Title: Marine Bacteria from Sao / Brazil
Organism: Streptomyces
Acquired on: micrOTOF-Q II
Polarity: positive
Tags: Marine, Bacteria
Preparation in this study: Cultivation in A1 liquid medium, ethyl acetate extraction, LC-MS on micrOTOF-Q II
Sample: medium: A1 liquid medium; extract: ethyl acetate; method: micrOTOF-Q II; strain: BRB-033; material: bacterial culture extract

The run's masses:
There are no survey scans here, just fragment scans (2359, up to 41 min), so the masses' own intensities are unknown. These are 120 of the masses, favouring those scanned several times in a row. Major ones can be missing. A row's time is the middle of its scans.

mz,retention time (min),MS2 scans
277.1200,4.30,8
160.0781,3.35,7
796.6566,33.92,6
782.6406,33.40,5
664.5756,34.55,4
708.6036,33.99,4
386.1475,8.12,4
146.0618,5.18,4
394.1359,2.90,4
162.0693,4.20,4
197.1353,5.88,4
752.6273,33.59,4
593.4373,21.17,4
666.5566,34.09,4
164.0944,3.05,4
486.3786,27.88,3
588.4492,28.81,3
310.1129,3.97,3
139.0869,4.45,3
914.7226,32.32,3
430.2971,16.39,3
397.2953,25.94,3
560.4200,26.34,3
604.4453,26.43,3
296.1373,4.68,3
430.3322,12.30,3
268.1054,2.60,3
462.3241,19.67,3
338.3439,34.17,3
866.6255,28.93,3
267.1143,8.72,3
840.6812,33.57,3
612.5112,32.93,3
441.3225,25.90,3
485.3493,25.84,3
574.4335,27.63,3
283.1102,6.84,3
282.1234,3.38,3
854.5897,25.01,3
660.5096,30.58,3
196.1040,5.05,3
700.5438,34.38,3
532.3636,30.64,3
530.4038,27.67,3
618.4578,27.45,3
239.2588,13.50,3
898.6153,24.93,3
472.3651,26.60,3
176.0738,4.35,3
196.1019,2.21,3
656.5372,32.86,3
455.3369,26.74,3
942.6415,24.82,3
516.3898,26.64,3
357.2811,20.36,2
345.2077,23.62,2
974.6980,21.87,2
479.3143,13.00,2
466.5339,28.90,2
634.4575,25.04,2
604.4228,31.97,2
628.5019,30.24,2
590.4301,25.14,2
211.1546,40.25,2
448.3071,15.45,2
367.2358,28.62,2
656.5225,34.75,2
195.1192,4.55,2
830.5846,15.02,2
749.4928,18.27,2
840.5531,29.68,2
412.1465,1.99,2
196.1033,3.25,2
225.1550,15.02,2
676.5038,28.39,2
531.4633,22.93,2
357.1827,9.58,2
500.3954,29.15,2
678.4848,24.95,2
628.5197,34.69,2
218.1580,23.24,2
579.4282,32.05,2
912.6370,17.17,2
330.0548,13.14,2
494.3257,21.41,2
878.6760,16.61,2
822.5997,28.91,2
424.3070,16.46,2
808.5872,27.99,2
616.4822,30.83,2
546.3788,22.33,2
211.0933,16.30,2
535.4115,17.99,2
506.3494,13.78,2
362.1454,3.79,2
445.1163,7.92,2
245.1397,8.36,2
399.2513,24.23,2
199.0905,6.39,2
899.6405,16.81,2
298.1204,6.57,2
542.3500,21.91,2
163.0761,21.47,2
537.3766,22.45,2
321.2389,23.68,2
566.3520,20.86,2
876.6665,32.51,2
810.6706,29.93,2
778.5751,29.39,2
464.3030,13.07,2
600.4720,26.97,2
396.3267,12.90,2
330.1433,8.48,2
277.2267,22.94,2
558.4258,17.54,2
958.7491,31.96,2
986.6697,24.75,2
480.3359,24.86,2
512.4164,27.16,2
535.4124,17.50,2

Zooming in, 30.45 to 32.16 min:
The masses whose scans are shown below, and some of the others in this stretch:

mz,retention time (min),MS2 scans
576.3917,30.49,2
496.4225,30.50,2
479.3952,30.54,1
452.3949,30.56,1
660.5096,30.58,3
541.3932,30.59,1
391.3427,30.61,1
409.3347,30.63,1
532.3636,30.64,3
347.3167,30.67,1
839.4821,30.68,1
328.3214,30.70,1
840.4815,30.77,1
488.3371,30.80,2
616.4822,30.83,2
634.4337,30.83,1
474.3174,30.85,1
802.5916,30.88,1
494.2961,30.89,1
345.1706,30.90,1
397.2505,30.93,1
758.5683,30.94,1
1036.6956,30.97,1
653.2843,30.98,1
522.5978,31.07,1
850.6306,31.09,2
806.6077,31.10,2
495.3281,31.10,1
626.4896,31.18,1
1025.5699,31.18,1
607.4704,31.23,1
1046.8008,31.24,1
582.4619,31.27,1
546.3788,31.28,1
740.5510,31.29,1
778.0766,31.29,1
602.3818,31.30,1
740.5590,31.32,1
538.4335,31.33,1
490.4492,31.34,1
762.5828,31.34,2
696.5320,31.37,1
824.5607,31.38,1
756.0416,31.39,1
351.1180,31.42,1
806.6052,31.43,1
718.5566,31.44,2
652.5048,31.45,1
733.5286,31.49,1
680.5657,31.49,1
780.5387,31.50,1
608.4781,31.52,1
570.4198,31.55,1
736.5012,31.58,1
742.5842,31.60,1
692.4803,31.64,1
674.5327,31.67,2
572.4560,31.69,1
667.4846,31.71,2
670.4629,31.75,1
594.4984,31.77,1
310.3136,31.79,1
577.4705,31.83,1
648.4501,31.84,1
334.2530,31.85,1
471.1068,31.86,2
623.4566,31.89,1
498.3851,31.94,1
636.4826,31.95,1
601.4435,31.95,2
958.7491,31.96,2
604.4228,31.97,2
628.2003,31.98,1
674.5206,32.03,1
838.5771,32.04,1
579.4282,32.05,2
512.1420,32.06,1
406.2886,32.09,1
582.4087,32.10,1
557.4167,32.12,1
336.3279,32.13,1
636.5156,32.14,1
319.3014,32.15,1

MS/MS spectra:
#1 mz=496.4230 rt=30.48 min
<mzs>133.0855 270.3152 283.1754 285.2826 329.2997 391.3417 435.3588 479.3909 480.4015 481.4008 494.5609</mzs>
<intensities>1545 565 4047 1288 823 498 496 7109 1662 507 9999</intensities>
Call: Ion C26H58NO7+, likely [M+NH4]+ of C26H54O7; structure open.

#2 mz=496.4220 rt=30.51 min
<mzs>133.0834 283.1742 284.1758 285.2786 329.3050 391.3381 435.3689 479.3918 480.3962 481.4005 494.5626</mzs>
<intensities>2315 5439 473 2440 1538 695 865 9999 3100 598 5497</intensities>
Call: Ion C26H58NO7+, likely [M+NH4]+ of C26H54O7; structure open. (p = 0.75). Likely class: Organooxygen compounds.
Peaks: m/z 479.3918 C26H55O7+ loss of NH3; m/z 435.3689 C24H51O6+ loss of C2H7NO; m/z 391.3381 C22H47O5+; m/z 283.1742 C12H27O7+
Chance of each structure for C26H54O7 [M+NH4]+: 3,6,9,12,15,18-Hexaoxadotriacontan-1-ol, CCCCCCCCCCCCCCOCCOCCOCCOCCOCCOCCO 0.48; something else 0.52

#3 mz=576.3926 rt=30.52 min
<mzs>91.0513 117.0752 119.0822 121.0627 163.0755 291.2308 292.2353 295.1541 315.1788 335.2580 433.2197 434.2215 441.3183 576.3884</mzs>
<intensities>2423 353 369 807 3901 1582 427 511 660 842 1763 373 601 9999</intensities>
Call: Ion C33H54NO7+, likely [M+NH4]+ of C33H50O7; structure open. (p = 0.75).
Peaks: m/z 576.3884 precursor; m/z 441.3183 C25H45O6+; m/z 433.2197 C24H33O7+; m/z 335.2580 C21H35O3+; m/z 315.1788 C16H27O6+; m/z 295.1541 C16H23O5+; m/z 291.2308 C19H31O2+; m/z 163.0755 C10H11O2+; m/z 121.0627 C8H9O+

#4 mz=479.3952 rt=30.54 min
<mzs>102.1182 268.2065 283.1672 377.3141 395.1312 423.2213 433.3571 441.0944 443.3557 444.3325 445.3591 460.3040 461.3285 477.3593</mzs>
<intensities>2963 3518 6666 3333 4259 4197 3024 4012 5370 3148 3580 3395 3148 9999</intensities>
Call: Comes out with scan 1, and together they fit one molecule, C26H54O7, as [M+NH4]+ there and [M+H]+ here. So this ion is probably C26H55O7+.

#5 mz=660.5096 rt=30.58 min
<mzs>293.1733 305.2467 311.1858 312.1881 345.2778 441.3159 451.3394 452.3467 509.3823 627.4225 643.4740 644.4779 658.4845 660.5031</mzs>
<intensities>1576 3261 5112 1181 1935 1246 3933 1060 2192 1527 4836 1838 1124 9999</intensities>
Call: Best ion formula, uncertain: C36H70NO9+. (p = 0.59).
Peaks: m/z 660.5031 precursor; m/z 643.4740 C36H67O9+ loss of NH3; m/z 441.3159 C25H45O6+; m/z 345.2778 C23H37O2+; m/z 311.1858 C17H27O5+; m/z 305.2467 C20H33O2+; m/z 293.1733 C17H25O4+

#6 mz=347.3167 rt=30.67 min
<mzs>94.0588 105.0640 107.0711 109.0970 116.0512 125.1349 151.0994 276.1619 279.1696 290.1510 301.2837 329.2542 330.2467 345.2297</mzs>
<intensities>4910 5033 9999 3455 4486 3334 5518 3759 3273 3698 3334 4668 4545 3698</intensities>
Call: Low-mass fragments fit 105.0640 C3H9N2O2+. No formula scored well. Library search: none.

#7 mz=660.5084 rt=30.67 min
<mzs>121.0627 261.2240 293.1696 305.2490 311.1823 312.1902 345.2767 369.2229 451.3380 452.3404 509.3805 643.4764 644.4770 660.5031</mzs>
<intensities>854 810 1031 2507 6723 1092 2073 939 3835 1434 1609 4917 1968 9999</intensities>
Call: Best ion formula, uncertain: C36H70NO9+. (p = 0.59).
Peaks: m/z 660.5031 precursor; m/z 643.4764 C36H67O9+ loss of NH3; m/z 345.2767 C23H37O2+; m/z 311.1823 C17H27O5+; m/z 305.2490 C20H33O2+; m/z 121.0627 C8H9O+

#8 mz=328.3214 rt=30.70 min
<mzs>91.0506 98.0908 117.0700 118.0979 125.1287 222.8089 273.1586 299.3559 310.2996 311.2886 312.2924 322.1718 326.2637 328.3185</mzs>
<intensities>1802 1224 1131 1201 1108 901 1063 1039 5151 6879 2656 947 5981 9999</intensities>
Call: Low-mass fragments fit 118.0979 C4H12N3O+. No formula scored well. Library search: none.

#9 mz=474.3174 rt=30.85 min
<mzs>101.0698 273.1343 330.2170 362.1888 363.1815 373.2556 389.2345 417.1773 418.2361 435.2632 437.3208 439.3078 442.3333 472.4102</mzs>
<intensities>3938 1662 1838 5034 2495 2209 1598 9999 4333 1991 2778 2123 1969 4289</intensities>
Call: Low-mass fragments fit 101.0698 C4H9N2O+. No formula scored well. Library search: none.

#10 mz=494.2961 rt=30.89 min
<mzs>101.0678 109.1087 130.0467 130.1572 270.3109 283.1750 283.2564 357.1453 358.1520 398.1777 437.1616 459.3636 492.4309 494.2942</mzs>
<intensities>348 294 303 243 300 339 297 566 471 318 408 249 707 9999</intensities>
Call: Low-mass fragments fit 130.1572 C8H20N+. No formula scored well. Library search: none.

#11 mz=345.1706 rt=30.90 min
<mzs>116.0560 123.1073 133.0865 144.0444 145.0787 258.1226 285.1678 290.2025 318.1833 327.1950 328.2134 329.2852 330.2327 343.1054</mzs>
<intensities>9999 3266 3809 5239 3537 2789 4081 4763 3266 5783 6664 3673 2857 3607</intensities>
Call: Best ion formula, uncertain: C20H25O5+. This spectrum alone may not be enough to confirm it. Much of the strong signal is not assigned to this ion.

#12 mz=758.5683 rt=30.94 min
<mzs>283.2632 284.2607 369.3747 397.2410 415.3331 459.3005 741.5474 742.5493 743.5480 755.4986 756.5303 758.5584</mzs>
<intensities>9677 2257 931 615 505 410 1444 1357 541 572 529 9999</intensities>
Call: [M+NH4]+ of C38H76O13; a weak lead is CCCCCCCCCCCCCCCC(=O)OCCOCCOCCOCCOCCOCCOCCOCCOCCOCCOCCO or something close to it. This scan alone may not settle the call. (p = 0.58).
Peaks: m/z 758.5584 precursor; m/z 415.3331 C31H43+; m/z 397.2410 C18H37O9+; m/z 369.3747 C24H49O2+; m/z 283.2632 C18H35O2+

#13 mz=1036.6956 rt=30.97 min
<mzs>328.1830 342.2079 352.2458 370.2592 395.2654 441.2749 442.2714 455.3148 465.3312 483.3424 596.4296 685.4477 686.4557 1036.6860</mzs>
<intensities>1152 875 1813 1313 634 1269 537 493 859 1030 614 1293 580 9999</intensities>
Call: [M+H]+ of C53H93N7O13; a weak lead is Pumilacidin B, CC(C)CCCCCCCCCC1CC(=O)NC(CCC(=O)O)C(=O)NC(CC(C)C)C(=O)NC(CC(C)C)C(=O)NC(CC(C)C)C(=O)NC(CC(=O)O)C(=O)NC(CC(C)C)C(=O)NC(C(C)C)C(=O)O1 or something close to it. (p = 0.51)

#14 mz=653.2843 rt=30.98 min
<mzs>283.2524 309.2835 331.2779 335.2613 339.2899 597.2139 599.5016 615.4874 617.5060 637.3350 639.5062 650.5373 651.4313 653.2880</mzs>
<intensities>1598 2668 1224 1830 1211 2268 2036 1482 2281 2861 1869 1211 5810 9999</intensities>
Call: Losses from the precursor: C4H8 to 597.2139. No formula scored well. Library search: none.

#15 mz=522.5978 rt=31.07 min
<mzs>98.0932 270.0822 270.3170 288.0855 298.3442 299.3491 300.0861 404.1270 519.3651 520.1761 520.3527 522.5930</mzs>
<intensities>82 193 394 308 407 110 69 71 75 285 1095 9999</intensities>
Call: Best ion formula, uncertain: C36H76N+.

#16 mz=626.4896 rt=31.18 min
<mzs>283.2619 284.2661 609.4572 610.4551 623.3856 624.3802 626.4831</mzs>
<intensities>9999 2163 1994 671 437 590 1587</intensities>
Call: [M+NH4]+ of C32H64O10; probably CCCCCCCCCCCCCCCC(=O)OCCOCCOCCOCCOCCOCCOCCOCCO or a near isomer. (p = 0.72).
Peaks: m/z 626.4831 precursor; m/z 610.4551 C31H64NO10+ loss of CH4; m/z 609.4572 C32H65O10+ loss of NH3; m/z 283.2619 C18H35O2+

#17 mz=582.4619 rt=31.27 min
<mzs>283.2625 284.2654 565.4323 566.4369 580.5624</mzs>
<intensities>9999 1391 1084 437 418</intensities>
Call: [M+NH4]+ of C30H60O9; probably CCCCCCCCCCCCCCCC(=O)OCCOCCOCCOCCOCCOCCOCCO or a near isomer. (p = 0.73).
Peaks: m/z 565.4323 C30H61O9+ loss of NH3; m/z 283.2625 C18H35O2+

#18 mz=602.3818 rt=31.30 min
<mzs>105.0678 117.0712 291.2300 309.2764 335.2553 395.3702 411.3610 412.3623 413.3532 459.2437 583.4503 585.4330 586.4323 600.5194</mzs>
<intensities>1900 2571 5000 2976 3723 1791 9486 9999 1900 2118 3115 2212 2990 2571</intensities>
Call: Ranked ion formulas (unconfirmed): C29H58NNaO8P+, score 0.14. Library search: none.

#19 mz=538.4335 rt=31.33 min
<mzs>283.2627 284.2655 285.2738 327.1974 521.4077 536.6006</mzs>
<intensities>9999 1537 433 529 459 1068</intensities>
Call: [M+NH4]+ of C28H56O8; probably CCCCCCCCCCCCCCCC(=O)OCCOCCOCCOCCOCCOCCO or a near isomer. This scan alone may not settle the call. (p = 0.73).
Peaks: m/z 521.4077 C28H57O8+ loss of NH3; m/z 327.1974 C14H31O8+; m/z 283.2627 C18H35O2+

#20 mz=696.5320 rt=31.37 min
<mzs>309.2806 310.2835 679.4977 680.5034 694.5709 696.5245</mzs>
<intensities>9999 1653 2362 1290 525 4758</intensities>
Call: [M+NH4]+ of C36H70O11; a weak lead is CCCCCCCCC=CCCCCCCCC(=O)OCCOCCOCCOCCOCCOCCOCCOCCOCCO or something close to it. (p = 0.53).
Peaks: m/z 696.5245 precursor; m/z 679.4977 C36H71O11+ loss of NH3; m/z 309.2806 C20H37O2+

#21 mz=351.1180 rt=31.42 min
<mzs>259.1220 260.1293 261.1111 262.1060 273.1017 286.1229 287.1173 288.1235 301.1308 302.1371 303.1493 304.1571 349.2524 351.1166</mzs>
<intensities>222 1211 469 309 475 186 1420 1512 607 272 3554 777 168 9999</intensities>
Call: Ranked ion formulas (unconfirmed): C20H19N2O2S+, score 0.35. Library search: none.

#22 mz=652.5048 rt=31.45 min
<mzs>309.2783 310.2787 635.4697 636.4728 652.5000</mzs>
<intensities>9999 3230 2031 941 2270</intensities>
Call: [M+NH4]+ of C34H66O10; a weak lead is CCCCCCCCC=CCCCCCCCC(=O)OCCOCCOCCOCCOCCOCCOCCOCCO or something close to it. (p = 0.61).
Peaks: m/z 652.5000 precursor; m/z 635.4697 C34H67O10+ loss of NH3; m/z 309.2783 C20H37O2+

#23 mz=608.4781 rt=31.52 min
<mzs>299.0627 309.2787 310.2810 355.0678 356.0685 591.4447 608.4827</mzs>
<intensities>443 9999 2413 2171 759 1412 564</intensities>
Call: Ion C32H66NO9+, likely [M+NH4]+ of C32H62O9; structure open. This scan alone may not settle the call. (p = 0.88).
Peaks: m/z 591.4447 C32H63O9+ loss of NH3; m/z 309.2787 C20H37O2+
Chance of each structure for C32H62O9 [M+NH4]+: CCCCCCCCC=CCCCCCCCC(=O)OCCOCCOCCOCCOCCOCCOCCO (in silico) 0.13; something else 0.87

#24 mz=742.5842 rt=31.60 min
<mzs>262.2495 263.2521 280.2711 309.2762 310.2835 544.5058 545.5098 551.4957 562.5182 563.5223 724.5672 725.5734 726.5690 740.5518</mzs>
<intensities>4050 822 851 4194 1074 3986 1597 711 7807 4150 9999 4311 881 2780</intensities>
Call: Ion C42H80NO9+, likely [M+H]+ of C42H79NO9; structure open. (p = 0.89). Likely class: Sphingolipids.
Peaks: m/z 724.5672 C42H78NO8+ loss of H2O; m/z 562.5182 C36H68NO3+; m/z 551.4957 C35H67O4+; m/z 544.5058 C36H66NO2+; m/z 309.2762 C20H37O2+; m/z 262.2495 C18H32N+

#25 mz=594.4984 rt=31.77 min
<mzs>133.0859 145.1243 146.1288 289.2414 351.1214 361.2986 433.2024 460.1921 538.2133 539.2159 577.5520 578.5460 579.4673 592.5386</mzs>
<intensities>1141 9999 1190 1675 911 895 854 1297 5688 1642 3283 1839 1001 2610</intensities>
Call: Best ion formula, uncertain: C32H68NO8+. This scan alone may not settle the call. Much of the strong signal is not assigned to this ion.

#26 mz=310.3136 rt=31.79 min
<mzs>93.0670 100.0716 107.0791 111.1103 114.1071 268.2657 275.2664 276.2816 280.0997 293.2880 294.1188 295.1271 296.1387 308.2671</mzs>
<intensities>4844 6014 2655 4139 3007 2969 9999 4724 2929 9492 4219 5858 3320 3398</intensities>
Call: Best ion formula, uncertain: C20H40NO+. This spectrum alone may not be enough to confirm it.

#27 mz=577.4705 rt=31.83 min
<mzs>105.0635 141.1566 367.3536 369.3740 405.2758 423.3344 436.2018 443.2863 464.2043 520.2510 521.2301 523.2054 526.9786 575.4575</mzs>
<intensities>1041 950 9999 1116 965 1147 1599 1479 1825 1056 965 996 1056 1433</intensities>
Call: Best ion formula, uncertain: C32H65O8+. Another ion of the same compound would help confirm this. (p = 0.51).
Peaks: m/z 369.3740 C24H49O2+; m/z 367.3536 C24H47O2+

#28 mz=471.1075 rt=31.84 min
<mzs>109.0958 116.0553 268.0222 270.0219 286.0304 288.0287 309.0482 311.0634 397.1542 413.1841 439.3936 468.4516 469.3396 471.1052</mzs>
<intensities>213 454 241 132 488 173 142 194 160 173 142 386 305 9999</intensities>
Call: Losses from the precursor: C6H10O5 to 309.0482, C8H13NO5 to 268.0222. No formula scored well. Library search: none.

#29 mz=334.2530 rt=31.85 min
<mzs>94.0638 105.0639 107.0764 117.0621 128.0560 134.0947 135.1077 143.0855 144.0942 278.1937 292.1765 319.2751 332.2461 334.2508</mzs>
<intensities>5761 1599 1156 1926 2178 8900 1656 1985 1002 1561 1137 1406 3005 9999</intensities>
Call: Low-mass fragments fit 105.0639 C3H9N2O2+. No formula scored well. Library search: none.

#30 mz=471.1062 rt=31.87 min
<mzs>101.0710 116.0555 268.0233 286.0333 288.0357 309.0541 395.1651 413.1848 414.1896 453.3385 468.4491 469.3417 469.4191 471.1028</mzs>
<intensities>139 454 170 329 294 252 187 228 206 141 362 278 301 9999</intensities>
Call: Losses from the precursor: C8H13NO5 to 268.0233. Low-mass fragments fit 101.0710 C4H9N2O+. No formula scored well. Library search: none.

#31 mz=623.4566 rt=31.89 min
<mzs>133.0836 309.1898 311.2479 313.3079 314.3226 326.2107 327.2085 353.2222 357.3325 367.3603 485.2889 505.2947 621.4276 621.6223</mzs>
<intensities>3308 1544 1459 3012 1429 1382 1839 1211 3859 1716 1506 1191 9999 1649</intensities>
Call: No formula scored well. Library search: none.

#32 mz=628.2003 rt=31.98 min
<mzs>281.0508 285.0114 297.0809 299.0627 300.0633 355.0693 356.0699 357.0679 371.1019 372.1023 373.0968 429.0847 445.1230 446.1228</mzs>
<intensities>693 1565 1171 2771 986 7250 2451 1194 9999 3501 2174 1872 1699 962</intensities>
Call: Likely siloxane background ion. (p = 0.95)

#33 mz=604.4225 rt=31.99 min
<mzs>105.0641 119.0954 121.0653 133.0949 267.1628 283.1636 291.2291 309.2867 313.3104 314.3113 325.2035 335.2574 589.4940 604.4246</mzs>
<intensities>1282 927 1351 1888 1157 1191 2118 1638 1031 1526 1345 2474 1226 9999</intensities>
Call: Low-mass fragments fit 133.0949 C5H13N2O2+, 105.0641 C3H9N2O2+. No formula scored well. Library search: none.

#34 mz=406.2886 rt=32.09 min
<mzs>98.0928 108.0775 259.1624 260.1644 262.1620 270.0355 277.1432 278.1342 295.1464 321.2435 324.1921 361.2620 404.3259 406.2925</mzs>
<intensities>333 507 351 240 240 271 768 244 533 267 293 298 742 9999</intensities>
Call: Losses from the precursor: CH3NO to 361.2620. No formula scored well. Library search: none.

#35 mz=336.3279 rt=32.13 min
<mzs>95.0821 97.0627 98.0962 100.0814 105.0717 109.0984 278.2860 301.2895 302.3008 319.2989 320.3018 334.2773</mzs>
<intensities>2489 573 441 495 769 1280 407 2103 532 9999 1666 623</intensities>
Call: Best ion formula, uncertain: C22H42NO+. (p = 0.60).
Peaks: m/z 319.2989 C22H39O+ loss of NH3; m/z 301.2895 C22H37+ loss of H2O + NH3; m/z 278.2860 C19H36N+ loss of C3H6O; m/z 98.0962 C6H12N+; m/z 97.0627 C6H9O+

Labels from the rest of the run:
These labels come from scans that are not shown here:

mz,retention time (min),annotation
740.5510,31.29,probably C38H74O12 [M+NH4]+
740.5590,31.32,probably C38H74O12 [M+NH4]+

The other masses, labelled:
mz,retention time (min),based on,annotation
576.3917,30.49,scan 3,"probably C33H50O7 [M+NH4]+, in a PEG-type series, so probably a contaminant"
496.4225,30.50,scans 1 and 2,"probably C26H54O7 [M+NH4]+, in a PEG-type series, so probably a contaminant"
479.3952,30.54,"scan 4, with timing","probably [M+H]+ of the molecule that gives 496.4225 (C26H54O7), in a PEG-type series, so probably a contaminant"
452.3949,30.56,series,"likely a PEG-type polymer or detergent, in a series 44.026 Da apart in neutral mass"
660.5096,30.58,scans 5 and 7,tentatively C36H70NO9+
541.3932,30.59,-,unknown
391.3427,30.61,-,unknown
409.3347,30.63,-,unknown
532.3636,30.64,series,"likely a PEG-type polymer or detergent, in a series 44.026 Da apart in neutral mass"
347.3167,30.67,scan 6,unknown
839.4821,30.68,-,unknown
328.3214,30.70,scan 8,unknown
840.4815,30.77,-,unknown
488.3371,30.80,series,"likely a PEG-type polymer or detergent, in a series 44.026 Da apart in neutral mass"
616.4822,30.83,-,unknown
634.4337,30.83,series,"likely a PEG-type polymer or detergent, in a series 44.026 Da apart in neutral mass"
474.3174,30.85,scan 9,unknown
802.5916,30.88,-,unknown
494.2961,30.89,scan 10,unknown
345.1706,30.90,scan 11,tentatively C20H25O5+ (the spectrum may be mixed)
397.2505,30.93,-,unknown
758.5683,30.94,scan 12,"tentatively CCCCCCCCCCCCCCCC(=O)OCCOCCOCCOCCOCCOCCOCCOCCOCCOCCOCCO or an isomer, C38H76O13 [M+NH4]+, usually a lab contaminant"
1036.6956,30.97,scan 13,"tentatively Pumilacidin B or an isomer, C53H93N7O13 [M+H]+"
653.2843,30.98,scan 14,unknown
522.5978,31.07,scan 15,tentatively C36H76N+
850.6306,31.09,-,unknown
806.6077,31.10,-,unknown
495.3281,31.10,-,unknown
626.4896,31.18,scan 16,"likely CCCCCCCCCCCCCCCC(=O)OCCOCCOCCOCCOCCOCCOCCOCCO or an isomer, C32H64O10 [M+NH4]+, usually a lab contaminant"
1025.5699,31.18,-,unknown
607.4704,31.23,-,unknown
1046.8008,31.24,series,"likely a PEG-type polymer or detergent, in a series 44.026 Da apart in neutral mass"
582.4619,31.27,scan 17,"likely CCCCCCCCCCCCCCCC(=O)OCCOCCOCCOCCOCCOCCOCCO or an isomer, C30H60O9 [M+NH4]+, usually a lab contaminant"
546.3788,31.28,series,"likely a PEG-type polymer or detergent, in a series 44.026 Da apart in neutral mass"
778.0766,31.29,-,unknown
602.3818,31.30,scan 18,unknown
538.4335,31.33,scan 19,"likely CCCCCCCCCCCCCCCC(=O)OCCOCCOCCOCCOCCOCCO or an isomer, C28H56O8 [M+NH4]+, usually a lab contaminant"
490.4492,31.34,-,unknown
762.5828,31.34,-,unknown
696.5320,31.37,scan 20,"tentatively CCCCCCCCC=CCCCCCCCC(=O)OCCOCCOCCOCCOCCOCCOCCOCCOCCO or an isomer, C36H70O11 [M+NH4]+, usually a lab contaminant"
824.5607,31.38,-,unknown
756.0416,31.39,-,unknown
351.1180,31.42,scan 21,unknown
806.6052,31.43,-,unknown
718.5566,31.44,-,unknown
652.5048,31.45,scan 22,"tentatively CCCCCCCCC=CCCCCCCCC(=O)OCCOCCOCCOCCOCCOCCOCCOCCO or an isomer, C34H66O10 [M+NH4]+, usually a lab contaminant"
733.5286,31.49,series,"likely a PEG-type polymer or detergent, in a series 44.026 Da apart in neutral mass"
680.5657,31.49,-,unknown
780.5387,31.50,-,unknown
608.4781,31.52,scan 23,probably C32H62O9 [M+NH4]+
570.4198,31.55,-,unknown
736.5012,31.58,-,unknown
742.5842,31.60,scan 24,probably C42H79NO9 [M+H]+
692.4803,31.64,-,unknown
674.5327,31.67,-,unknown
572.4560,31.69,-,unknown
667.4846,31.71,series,"likely a PEG-type polymer or detergent, in a series 44.026 Da apart in neutral mass"
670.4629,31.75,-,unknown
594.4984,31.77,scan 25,tentatively C32H68NO8+ (the spectrum may be mixed)
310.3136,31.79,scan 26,tentatively C20H40NO+
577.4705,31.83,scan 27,tentatively C32H65O8+
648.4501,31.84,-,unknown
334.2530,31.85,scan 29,unknown
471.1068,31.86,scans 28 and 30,unknown
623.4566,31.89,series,"likely a PEG-type polymer or detergent, in a series 44.026 Da apart in neutral mass"
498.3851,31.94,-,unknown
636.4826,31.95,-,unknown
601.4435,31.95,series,"likely a PEG-type polymer or detergent, in a series 44.026 Da apart in neutral mass"
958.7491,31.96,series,"likely a PEG-type polymer or detergent, in a series 44.026 Da apart in neutral mass"
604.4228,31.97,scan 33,unknown
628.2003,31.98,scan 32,probably a siloxane background ion
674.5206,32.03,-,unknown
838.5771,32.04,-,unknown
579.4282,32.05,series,"likely a PEG-type polymer or detergent, in a series 44.026 Da apart in neutral mass"
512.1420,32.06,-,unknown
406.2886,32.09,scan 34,unknown
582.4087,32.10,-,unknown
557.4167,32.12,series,"likely a PEG-type polymer or detergent, in a series 44.026 Da apart in neutral mass"
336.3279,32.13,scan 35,tentatively C22H42NO+
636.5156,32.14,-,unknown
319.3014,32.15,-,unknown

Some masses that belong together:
- At 30.50 min, 2 masses probably come from one molecule, C26H54O7, in a PEG-type series, so probably a contaminant: 496.4225 [M+NH4]+ and 479.3952 [M+H]+.